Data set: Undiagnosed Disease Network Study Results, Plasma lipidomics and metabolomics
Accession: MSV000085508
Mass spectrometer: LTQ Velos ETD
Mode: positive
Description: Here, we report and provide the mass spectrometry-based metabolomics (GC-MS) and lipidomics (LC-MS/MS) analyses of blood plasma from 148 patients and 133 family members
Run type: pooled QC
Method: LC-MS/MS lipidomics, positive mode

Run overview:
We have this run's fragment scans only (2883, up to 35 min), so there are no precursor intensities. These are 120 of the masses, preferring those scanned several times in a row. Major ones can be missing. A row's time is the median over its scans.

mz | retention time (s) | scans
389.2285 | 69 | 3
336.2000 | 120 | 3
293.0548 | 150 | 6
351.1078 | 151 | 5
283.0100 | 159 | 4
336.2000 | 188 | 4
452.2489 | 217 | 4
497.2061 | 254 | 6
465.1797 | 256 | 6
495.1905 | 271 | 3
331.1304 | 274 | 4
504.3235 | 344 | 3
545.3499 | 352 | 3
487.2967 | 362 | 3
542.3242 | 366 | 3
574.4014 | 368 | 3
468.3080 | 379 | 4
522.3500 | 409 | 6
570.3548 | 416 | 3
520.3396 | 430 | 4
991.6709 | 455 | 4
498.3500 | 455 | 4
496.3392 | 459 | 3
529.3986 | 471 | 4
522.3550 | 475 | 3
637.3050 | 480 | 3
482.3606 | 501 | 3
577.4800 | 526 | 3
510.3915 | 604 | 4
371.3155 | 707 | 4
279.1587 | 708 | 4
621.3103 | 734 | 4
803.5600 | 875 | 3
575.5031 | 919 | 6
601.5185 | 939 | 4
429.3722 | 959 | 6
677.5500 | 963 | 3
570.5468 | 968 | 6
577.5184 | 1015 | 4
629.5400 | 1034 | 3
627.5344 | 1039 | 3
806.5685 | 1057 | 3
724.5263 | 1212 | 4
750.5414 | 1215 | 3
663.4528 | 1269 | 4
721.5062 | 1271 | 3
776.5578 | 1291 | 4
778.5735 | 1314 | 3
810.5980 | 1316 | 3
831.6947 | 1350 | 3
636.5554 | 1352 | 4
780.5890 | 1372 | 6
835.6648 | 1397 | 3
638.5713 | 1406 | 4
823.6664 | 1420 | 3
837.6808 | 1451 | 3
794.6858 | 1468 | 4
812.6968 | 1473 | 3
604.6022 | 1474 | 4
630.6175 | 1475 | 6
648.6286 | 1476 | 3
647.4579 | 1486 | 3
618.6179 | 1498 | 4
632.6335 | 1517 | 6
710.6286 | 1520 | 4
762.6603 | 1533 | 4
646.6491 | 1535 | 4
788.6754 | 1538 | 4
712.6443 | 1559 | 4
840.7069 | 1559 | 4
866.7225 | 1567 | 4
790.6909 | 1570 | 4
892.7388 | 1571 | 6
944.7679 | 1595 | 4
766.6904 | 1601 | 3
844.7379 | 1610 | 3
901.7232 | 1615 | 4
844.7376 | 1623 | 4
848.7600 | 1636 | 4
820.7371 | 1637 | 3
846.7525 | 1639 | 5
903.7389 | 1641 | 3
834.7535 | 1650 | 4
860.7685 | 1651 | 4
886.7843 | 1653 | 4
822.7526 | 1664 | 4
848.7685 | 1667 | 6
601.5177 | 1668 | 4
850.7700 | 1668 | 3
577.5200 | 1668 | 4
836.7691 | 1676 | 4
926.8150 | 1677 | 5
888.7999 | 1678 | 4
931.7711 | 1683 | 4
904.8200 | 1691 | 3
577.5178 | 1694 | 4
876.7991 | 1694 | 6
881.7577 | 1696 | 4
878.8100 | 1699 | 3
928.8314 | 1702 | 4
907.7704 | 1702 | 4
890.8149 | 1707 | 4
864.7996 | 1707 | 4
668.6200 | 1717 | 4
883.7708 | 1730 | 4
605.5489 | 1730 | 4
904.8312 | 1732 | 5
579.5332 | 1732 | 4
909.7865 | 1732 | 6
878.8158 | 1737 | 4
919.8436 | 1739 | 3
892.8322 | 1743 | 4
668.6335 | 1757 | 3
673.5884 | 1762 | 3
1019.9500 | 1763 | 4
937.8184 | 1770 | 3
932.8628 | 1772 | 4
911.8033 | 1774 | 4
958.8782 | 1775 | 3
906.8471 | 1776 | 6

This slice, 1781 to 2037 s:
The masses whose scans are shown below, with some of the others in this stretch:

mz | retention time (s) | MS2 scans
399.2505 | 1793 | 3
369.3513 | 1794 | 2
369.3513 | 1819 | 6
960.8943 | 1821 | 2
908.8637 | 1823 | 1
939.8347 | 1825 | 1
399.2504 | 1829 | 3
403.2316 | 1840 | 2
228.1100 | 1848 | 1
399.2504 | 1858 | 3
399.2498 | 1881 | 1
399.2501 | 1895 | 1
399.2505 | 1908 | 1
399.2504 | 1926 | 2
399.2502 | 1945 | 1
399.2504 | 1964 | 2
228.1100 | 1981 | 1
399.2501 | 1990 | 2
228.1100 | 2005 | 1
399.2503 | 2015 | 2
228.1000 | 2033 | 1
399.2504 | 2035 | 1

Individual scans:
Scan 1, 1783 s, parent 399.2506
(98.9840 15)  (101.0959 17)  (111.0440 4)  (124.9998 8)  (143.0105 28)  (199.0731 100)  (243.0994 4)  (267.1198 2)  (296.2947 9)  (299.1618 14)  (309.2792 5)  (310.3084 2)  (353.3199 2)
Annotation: C18H39O7P, [M+H]+: Tri(butoxyethyl)phosphate or an isomer (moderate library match). CCCCOCCOP(=O)(OCCOCCCC)OCCOCCCC.
Assigned peaks: 299.1618 C12H28O6P+ | 243.0994 C8H20O6P+ | 199.0731 C6H16O5P+ | 143.0105 C2H8O5P+ | 124.9998 C2H6O4P+

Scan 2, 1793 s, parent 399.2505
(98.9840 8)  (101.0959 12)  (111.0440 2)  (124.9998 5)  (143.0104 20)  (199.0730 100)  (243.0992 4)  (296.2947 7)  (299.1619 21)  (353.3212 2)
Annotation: Level 3: C18H39O7P | [M+H]+ | Tri(butoxyethyl)phosphate or isomer | CCCCOCCOP(=O)(OCCOCCCC)OCCOCCCC. (Organic phosphoric acids and derivatives).
Assigned peaks: 299.1619 C12H28O6P+ | 243.0992 C8H20O6P+ | 199.0730 C6H16O5P+ | 143.0104 C2H8O5P+ | 124.9998 C2H6O4P+ | 101.0959 C6H13O+ | 98.9840 H4O4P+

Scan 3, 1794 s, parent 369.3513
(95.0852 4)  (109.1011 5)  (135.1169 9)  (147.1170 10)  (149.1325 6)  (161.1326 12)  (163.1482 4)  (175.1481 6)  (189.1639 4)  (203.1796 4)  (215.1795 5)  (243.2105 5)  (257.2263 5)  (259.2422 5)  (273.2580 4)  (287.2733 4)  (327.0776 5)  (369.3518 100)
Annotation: Composition C27H45+; not identified further. Estimated probability 1.00.
Assigned peaks: 369.3518 C27H45+ (precursor) | 287.2733 C21H35+ (C6H10 lost) | 273.2580 C20H33+ (C7H12 lost) | 259.2422 C19H31+ | 257.2263 C19H29+ | 243.2105 C18H27+ | 215.1795 C16H23+ | 203.1796 C15H23+ | 189.1639 C14H21+ | 175.1481 C13H19+ | 163.1482 C12H19+ | 161.1326 C12H17+ | 149.1325 C11H17+ | 147.1170 C11H15+ | 135.1169 C10H15+ | 109.1011 C8H13+ | 95.0852 C7H11+

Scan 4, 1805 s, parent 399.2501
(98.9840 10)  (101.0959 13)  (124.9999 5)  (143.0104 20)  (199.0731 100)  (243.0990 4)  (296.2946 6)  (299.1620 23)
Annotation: Level 3: C18H39O7P | [M+H]+ | Tri(butoxyethyl)phosphate or isomer | O(CCCC)CCOP(=O)(OCCOCCCC)OCCOCCCC. Belongs to Organic phosphoric acids and derivatives.
Assigned peaks: 299.1620 C12H28O6P+ | 243.0990 C8H20O6P+ | 199.0731 C6H16O5P+ | 143.0104 C2H8O5P+ | 124.9999 C2H6O4P+ | 101.0959 C6H13O+ | 98.9840 H4O4P+

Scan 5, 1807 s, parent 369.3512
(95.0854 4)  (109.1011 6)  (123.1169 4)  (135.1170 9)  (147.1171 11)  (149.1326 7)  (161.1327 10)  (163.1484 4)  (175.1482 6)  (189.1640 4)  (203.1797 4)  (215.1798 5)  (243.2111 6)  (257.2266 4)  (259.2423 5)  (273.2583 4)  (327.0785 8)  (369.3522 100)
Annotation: Composition C27H45+; not identified further. Estimated probability 1.00.
Assigned peaks: 369.3522 C27H45+ (precursor) | 273.2583 C20H33+ (C7H12 lost) | 259.2423 C19H31+ | 257.2266 C19H29+ | 243.2111 C18H27+ | 215.1798 C16H23+ | 203.1797 C15H23+ | 189.1640 C14H21+ | 175.1482 C13H19+ | 163.1484 C12H19+ | 161.1327 C12H17+ | 149.1326 C11H17+ | 147.1171 C11H15+ | 135.1170 C10H15+ | 123.1169 C9H15+ | 109.1011 C8H13+ | 95.0854 C7H11+

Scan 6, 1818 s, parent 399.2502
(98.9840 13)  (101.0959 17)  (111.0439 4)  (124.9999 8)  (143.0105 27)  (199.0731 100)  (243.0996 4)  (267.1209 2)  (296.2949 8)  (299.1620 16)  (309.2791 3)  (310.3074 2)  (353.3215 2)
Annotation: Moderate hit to Tri(butoxyethyl)phosphate, CCCCOCCOP(=O)(OCCOCCCC)OCCOCCCC; C18H39O7P as [M+H]+. The formula is firmer than the structure. Belongs to Organic acids and derivatives / Organic phosphoric acids and derivatives.
Assigned peaks: 299.1620 C12H28O6P+ | 243.0996 C8H20O6P+ | 199.0731 C6H16O5P+ | 143.0105 C2H8O5P+ | 124.9999 C2H6O4P+

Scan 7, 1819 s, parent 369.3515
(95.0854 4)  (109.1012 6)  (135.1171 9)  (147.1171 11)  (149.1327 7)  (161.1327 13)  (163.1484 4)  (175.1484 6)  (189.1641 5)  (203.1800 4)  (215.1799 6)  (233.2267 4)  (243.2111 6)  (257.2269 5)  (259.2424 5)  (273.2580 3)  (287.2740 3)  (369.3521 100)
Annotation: Composition C27H45+; not identified further. Estimated probability 1.00. Likely class: Steroids and steroid derivatives.
Assigned peaks: 369.3521 C27H45+ (precursor) | 287.2740 C21H35+ (C6H10 lost) | 273.2580 C20H33+ (C7H12 lost) | 259.2424 C19H31+ | 257.2269 C19H29+ | 243.2111 C18H27+ | 233.2267 C17H29+ | 215.1799 C16H23+ | 203.1800 C15H23+ | 189.1641 C14H21+ | 175.1484 C13H19+ | 163.1484 C12H19+ | 161.1327 C12H17+ | 149.1327 C11H17+ | 147.1171 C11H15+ | 135.1171 C10H15+ | 109.1012 C8H13+ | 95.0854 C7H11+

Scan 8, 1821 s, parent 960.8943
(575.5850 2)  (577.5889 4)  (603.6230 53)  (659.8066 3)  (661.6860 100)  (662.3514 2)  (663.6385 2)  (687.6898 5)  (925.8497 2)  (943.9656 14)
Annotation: C61H118NO6+; most likely C61H114O6 as [M+NH4]+. No structure assigned. Estimated probability 0.97.
Assigned peaks: 661.6860 C45H89O2+

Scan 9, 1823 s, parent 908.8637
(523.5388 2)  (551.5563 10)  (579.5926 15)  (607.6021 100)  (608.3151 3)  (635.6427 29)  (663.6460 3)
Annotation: Ion formula probably C57H114NO6+.
Assigned peaks: 607.6021 C40H79O3+

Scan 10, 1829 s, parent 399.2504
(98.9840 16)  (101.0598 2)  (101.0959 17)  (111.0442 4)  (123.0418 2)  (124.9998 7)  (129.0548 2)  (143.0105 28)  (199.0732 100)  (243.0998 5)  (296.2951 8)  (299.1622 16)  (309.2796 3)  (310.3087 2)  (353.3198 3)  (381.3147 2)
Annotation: Formula C18H39O7P, ion [M+H]+. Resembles Tri(butoxyethyl)phosphate (CCCCOCCOP(=O)(OCCOCCCC)OCCOCCCC) but not peak for peak; possibly an isomer. Compound class: Organic acids and derivatives / Organic phosphoric acids and derivatives.
Assigned peaks: 299.1622 C12H28O6P+ | 243.0998 C8H20O6P+ | 199.0732 C6H16O5P+ | 143.0105 C2H8O5P+ | 124.9998 C2H6O4P+

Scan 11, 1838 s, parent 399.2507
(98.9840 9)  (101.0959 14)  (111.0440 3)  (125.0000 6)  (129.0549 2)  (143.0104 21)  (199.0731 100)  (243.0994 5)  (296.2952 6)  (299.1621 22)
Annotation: C18H39O7P, [M+H]+: Tri(butoxyethyl)phosphate or an isomer (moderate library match). CCCCOCCOP(=O)(OCCOCCCC)OCCOCCCC.
Assigned peaks: 299.1621 C12H28O6P+ | 243.0994 C8H20O6P+ | 199.0731 C6H16O5P+ | 143.0104 C2H8O5P+ | 125.0000 C2H6O4P+ | 101.0959 C6H13O+ | 98.9840 H4O4P+

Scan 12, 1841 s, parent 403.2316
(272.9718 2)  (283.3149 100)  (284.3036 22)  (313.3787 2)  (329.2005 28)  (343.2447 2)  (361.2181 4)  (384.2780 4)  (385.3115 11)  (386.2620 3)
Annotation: Ion formula probably C20H35O8+. This scan alone may not settle the call. Much of the strong signal is not assigned to this ion.

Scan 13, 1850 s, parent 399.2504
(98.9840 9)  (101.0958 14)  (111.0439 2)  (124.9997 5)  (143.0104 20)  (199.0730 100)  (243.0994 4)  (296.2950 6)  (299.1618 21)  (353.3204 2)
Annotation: [M+H]+ of C18H39O7P. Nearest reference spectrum Tri(butoxyethyl)phosphate, CCCCOCCOP(=O)(OCCOCCCC)OCCOCCCC; the fit is partial, so an isomer is as likely. Class: Organic acids and derivatives / Organic phosphoric acids and derivatives.
Assigned peaks: 299.1618 C12H28O6P+ | 243.0994 C8H20O6P+ | 199.0730 C6H16O5P+ | 143.0104 C2H8O5P+ | 124.9997 C2H6O4P+ | 101.0958 C6H13O+ | 98.9840 H4O4P+

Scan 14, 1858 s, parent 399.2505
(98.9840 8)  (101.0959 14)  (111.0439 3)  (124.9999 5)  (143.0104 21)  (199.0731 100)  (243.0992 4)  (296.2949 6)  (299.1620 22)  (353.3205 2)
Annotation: Formula C18H39O7P, ion [M+H]+. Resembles Tri(butoxyethyl)phosphate (CCCCOCCOP(=O)(OCCOCCCC)OCCOCCCC) but not peak for peak; possibly an isomer. Belongs to Organic acids and derivatives / Organic phosphoric acids and derivatives.
Assigned peaks: 299.1620 C12H28O6P+ | 243.0992 C8H20O6P+ | 199.0731 C6H16O5P+ | 143.0104 C2H8O5P+ | 124.9999 C2H6O4P+ | 101.0959 C6H13O+ | 98.9840 H4O4P+

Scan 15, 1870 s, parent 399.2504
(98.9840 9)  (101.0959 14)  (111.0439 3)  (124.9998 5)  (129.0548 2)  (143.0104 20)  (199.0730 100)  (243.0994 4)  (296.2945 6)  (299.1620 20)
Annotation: Level 3: C18H39O7P | [M+H]+ | Tri(butoxyethyl)phosphate or isomer | O(CCCC)CCOP(=O)(OCCOCCCC)OCCOCCCC. Belongs to Organic acids and derivatives / Organic phosphoric acids and derivatives.
Assigned peaks: 299.1620 C12H28O6P+ | 243.0994 C8H20O6P+ | 199.0730 C6H16O5P+ | 143.0104 C2H8O5P+ | 124.9998 C2H6O4P+ | 101.0959 C6H13O+ | 98.9840 H4O4P+

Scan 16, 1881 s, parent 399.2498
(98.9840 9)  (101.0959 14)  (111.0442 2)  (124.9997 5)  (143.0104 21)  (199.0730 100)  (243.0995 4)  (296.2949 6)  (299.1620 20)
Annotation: [M+H]+ of C18H39O7P. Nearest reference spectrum Tri(butoxyethyl)phosphate, CCCCOCCOP(=O)(OCCOCCCC)OCCOCCCC; the fit is partial, so an isomer is as likely.
Assigned peaks: 299.1620 C12H28O6P+ | 243.0995 C8H20O6P+ | 199.0730 C6H16O5P+ | 143.0104 C2H8O5P+ | 124.9997 C2H6O4P+ | 101.0959 C6H13O+ | 98.9840 H4O4P+

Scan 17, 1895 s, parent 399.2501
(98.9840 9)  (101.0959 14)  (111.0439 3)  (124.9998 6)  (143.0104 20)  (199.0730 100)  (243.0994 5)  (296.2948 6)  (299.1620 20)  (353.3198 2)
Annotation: C18H39O7P, [M+H]+: Tri(butoxyethyl)phosphate or an isomer (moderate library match). CCCCOCCOP(=O)(OCCOCCCC)OCCOCCCC.
Assigned peaks: 299.1620 C12H28O6P+ | 243.0994 C8H20O6P+ | 199.0730 C6H16O5P+ | 143.0104 C2H8O5P+ | 124.9998 C2H6O4P+ | 101.0959 C6H13O+ | 98.9840 H4O4P+

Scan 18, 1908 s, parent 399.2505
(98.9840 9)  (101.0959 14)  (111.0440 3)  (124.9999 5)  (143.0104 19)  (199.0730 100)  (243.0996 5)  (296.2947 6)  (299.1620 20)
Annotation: Level 3: C18H39O7P | [M+H]+ | Tri(butoxyethyl)phosphate or isomer | CCCCOCCOP(=O)(OCCOCCCC)OCCOCCCC. Belongs to Organic phosphoric acids and derivatives.
Assigned peaks: 299.1620 C12H28O6P+ | 243.0996 C8H20O6P+ | 199.0730 C6H16O5P+ | 143.0104 C2H8O5P+ | 124.9999 C2H6O4P+ | 101.0959 C6H13O+ | 98.9840 H4O4P+

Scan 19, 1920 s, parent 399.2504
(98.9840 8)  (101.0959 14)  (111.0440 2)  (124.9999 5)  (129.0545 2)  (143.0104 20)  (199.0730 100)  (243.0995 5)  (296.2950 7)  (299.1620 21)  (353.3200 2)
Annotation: [M+H]+ of C18H39O7P. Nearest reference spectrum Tri(butoxyethyl)phosphate, C(COP(=O)(OCCOCCCC)OCCOCCCC)OCCCC; the fit is partial, so an isomer is as likely.
Assigned peaks: 299.1620 C12H28O6P+ | 243.0995 C8H20O6P+ | 199.0730 C6H16O5P+ | 143.0104 C2H8O5P+ | 124.9999 C2H6O4P+ | 101.0959 C6H13O+ | 98.9840 H4O4P+

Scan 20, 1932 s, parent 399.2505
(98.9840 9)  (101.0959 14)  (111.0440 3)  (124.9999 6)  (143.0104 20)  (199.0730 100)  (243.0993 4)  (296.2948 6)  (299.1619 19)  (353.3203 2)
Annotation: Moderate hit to Tri(butoxyethyl)phosphate, CCCCOCCOP(=O)(OCCOCCCC)OCCOCCCC; C18H39O7P as [M+H]+. The formula is firmer than the structure. (Organic acids and derivatives / Organic phosphoric acids and derivatives).
Assigned peaks: 299.1619 C12H28O6P+ | 243.0993 C8H20O6P+ | 199.0730 C6H16O5P+ | 143.0104 C2H8O5P+ | 124.9999 C2H6O4P+ | 101.0959 C6H13O+ | 98.9840 H4O4P+

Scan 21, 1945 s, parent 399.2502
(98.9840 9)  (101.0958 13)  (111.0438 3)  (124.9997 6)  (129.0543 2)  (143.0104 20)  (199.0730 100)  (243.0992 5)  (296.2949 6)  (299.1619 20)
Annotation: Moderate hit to Tri(butoxyethyl)phosphate, O=P(OCCOCCCC)(OCCOCCCC)OCCOCCCC; C18H39O7P as [M+H]+. The formula is firmer than the structure. Belongs to Organic acids and derivatives > Organic phosphoric acids and derivatives.
Assigned peaks: 299.1619 C12H28O6P+ | 243.0992 C8H20O6P+ | 199.0730 C6H16O5P+ | 143.0104 C2H8O5P+ | 124.9997 C2H6O4P+ | 101.0958 C6H13O+ | 98.9840 H4O4P+

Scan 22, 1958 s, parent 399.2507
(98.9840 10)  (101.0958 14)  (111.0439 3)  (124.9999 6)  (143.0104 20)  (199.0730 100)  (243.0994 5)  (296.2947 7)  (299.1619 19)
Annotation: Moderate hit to Tri(butoxyethyl)phosphate, CCCCOCCOP(=O)(OCCOCCCC)OCCOCCCC; C18H39O7P as [M+H]+. The formula is firmer than the structure. Belongs to Organic acids and derivatives / Organic phosphoric acids and derivatives.
Assigned peaks: 299.1619 C12H28O6P+ | 243.0994 C8H20O6P+ | 199.0730 C6H16O5P+ | 143.0104 C2H8O5P+ | 124.9999 C2H6O4P+

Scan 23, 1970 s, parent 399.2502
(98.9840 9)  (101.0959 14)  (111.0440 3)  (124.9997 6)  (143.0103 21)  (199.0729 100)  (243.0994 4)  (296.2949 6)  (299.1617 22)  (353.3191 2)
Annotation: C18H39O7P, [M+H]+: Tri(butoxyethyl)phosphate or an isomer (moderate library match). CCCCOCCOP(=O)(OCCOCCCC)OCCOCCCC.
Assigned peaks: 299.1617 C12H28O6P+ | 243.0994 C8H20O6P+ | 199.0729 C6H16O5P+ | 143.0103 C2H8O5P+ | 124.9997 C2H6O4P+ | 101.0959 C6H13O+ | 98.9840 H4O4P+

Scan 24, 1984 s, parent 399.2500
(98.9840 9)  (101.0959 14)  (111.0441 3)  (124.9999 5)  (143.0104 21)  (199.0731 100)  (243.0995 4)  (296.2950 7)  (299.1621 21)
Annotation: Level 3: C18H39O7P | [M+H]+ | Tri(butoxyethyl)phosphate or isomer | CCCCOCCOP(=O)(OCCOCCCC)OCCOCCCC.
Assigned peaks: 299.1621 C12H28O6P+ | 243.0995 C8H20O6P+ | 199.0731 C6H16O5P+ | 143.0104 C2H8O5P+ | 124.9999 C2H6O4P+ | 101.0959 C6H13O+ | 98.9840 H4O4P+

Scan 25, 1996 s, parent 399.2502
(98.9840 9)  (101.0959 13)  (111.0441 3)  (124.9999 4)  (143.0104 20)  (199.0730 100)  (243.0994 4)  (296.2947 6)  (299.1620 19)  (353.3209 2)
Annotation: [M+H]+ of C18H39O7P. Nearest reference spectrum Tri(butoxyethyl)phosphate, CCCCOCCOP(=O)(OCCOCCCC)OCCOCCCC; the fit is partial, so an isomer is as likely.
Assigned peaks: 299.1620 C12H28O6P+ | 243.0994 C8H20O6P+ | 199.0730 C6H16O5P+ | 143.0104 C2H8O5P+ | 124.9999 C2H6O4P+ | 101.0959 C6H13O+ | 98.9840 H4O4P+

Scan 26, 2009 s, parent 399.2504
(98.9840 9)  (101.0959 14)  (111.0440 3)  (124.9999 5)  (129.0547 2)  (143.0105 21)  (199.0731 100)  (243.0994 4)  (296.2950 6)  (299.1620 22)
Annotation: Tentative: Tri(butoxyethyl)phosphate (C18H39O7P, [M+H]+), CCCCOCCOP(=O)(OCCOCCCC)OCCOCCCC, or a close isomer. Belongs to Organic phosphoric acids and derivatives.
Assigned peaks: 299.1620 C12H28O6P+ | 243.0994 C8H20O6P+ | 199.0731 C6H16O5P+ | 143.0105 C2H8O5P+ | 124.9999 C2H6O4P+ | 101.0959 C6H13O+ | 98.9840 H4O4P+

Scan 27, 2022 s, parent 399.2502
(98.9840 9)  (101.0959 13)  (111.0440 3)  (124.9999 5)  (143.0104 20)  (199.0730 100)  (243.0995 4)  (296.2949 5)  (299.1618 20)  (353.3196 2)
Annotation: Tentative: Tri(butoxyethyl)phosphate (C18H39O7P, [M+H]+), C(CCC)OCCOP(=O)(OCCOCCCC)OCCOCCCC, or a close isomer.
Assigned peaks: 299.1618 C12H28O6P+ | 243.0995 C8H20O6P+ | 199.0730 C6H16O5P+ | 143.0104 C2H8O5P+ | 124.9999 C2H6O4P+ | 101.0959 C6H13O+ | 98.9840 H4O4P+

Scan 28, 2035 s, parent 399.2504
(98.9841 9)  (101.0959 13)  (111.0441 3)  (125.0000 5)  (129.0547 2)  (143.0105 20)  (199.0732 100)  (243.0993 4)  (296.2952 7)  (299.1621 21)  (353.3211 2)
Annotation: Level 3: C18H39O7P | [M+H]+ | Tri(butoxyethyl)phosphate or isomer | CCCCOCCOP(=O)(OCCOCCCC)OCCOCCCC.
Assigned peaks: 299.1621 C12H28O6P+ | 243.0993 C8H20O6P+ | 199.0732 C6H16O5P+ | 143.0105 C2H8O5P+ | 125.0000 C2H6O4P+ | 101.0959 C6H13O+ | 98.9841 H4O4P+

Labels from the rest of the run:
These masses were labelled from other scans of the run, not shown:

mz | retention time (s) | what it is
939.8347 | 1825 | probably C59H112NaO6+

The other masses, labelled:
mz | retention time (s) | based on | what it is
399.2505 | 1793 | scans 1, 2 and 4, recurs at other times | tentatively Tri(butoxyethyl)phosphate or an isomer, C18H39O7P [M+H]+, usually a lab contaminant (perhaps background, or a peak's tail)
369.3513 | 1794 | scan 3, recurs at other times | C27H45+ (perhaps background, or a peak's tail)
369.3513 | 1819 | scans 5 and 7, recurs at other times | C27H45+ (perhaps background, or a peak's tail)
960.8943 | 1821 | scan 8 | probably C61H114O6 [M+NH4]+
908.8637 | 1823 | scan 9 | tentatively C57H114NO6+
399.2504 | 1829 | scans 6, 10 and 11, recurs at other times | tentatively Tri(butoxyethyl)phosphate or an isomer, C18H39O7P [M+H]+, usually a lab contaminant (perhaps background, or a peak's tail)
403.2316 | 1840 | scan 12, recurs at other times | tentatively C20H35O8+ (the spectrum may be mixed) (perhaps background, or a peak's tail)
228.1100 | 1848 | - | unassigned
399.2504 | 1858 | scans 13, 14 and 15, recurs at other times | tentatively Tri(butoxyethyl)phosphate or an isomer, C18H39O7P [M+H]+, usually a lab contaminant (perhaps background, or a peak's tail)
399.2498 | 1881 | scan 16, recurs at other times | tentatively Tri(butoxyethyl)phosphate or an isomer, C18H39O7P [M+H]+, usually a lab contaminant (perhaps background, or a peak's tail)
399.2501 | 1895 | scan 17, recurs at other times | tentatively Tri(butoxyethyl)phosphate or an isomer, C18H39O7P [M+H]+, usually a lab contaminant (perhaps background, or a peak's tail)
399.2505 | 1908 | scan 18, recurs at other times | tentatively Tri(butoxyethyl)phosphate or an isomer, C18H39O7P [M+H]+, usually a lab contaminant (perhaps background, or a peak's tail)
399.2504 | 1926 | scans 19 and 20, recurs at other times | tentatively Tri(butoxyethyl)phosphate or an isomer, C18H39O7P [M+H]+, usually a lab contaminant (perhaps background, or a peak's tail)
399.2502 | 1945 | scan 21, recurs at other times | tentatively Tri(butoxyethyl)phosphate or an isomer, C18H39O7P [M+H]+, usually a lab contaminant (perhaps background, or a peak's tail)
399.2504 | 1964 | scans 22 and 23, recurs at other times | tentatively Tri(butoxyethyl)phosphate or an isomer, C18H39O7P [M+H]+, usually a lab contaminant (perhaps background, or a peak's tail)
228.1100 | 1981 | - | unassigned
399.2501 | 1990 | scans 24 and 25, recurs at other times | tentatively Tri(butoxyethyl)phosphate or an isomer, C18H39O7P [M+H]+, usually a lab contaminant (perhaps background, or a peak's tail)
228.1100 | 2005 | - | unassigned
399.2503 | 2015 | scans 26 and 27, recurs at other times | tentatively Tri(butoxyethyl)phosphate or an isomer, C18H39O7P [M+H]+, usually a lab contaminant (perhaps background, or a peak's tail)
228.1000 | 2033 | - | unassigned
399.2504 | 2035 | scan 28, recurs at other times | tentatively Tri(butoxyethyl)phosphate or an isomer, C18H39O7P [M+H]+, usually a lab contaminant (perhaps background, or a peak's tail)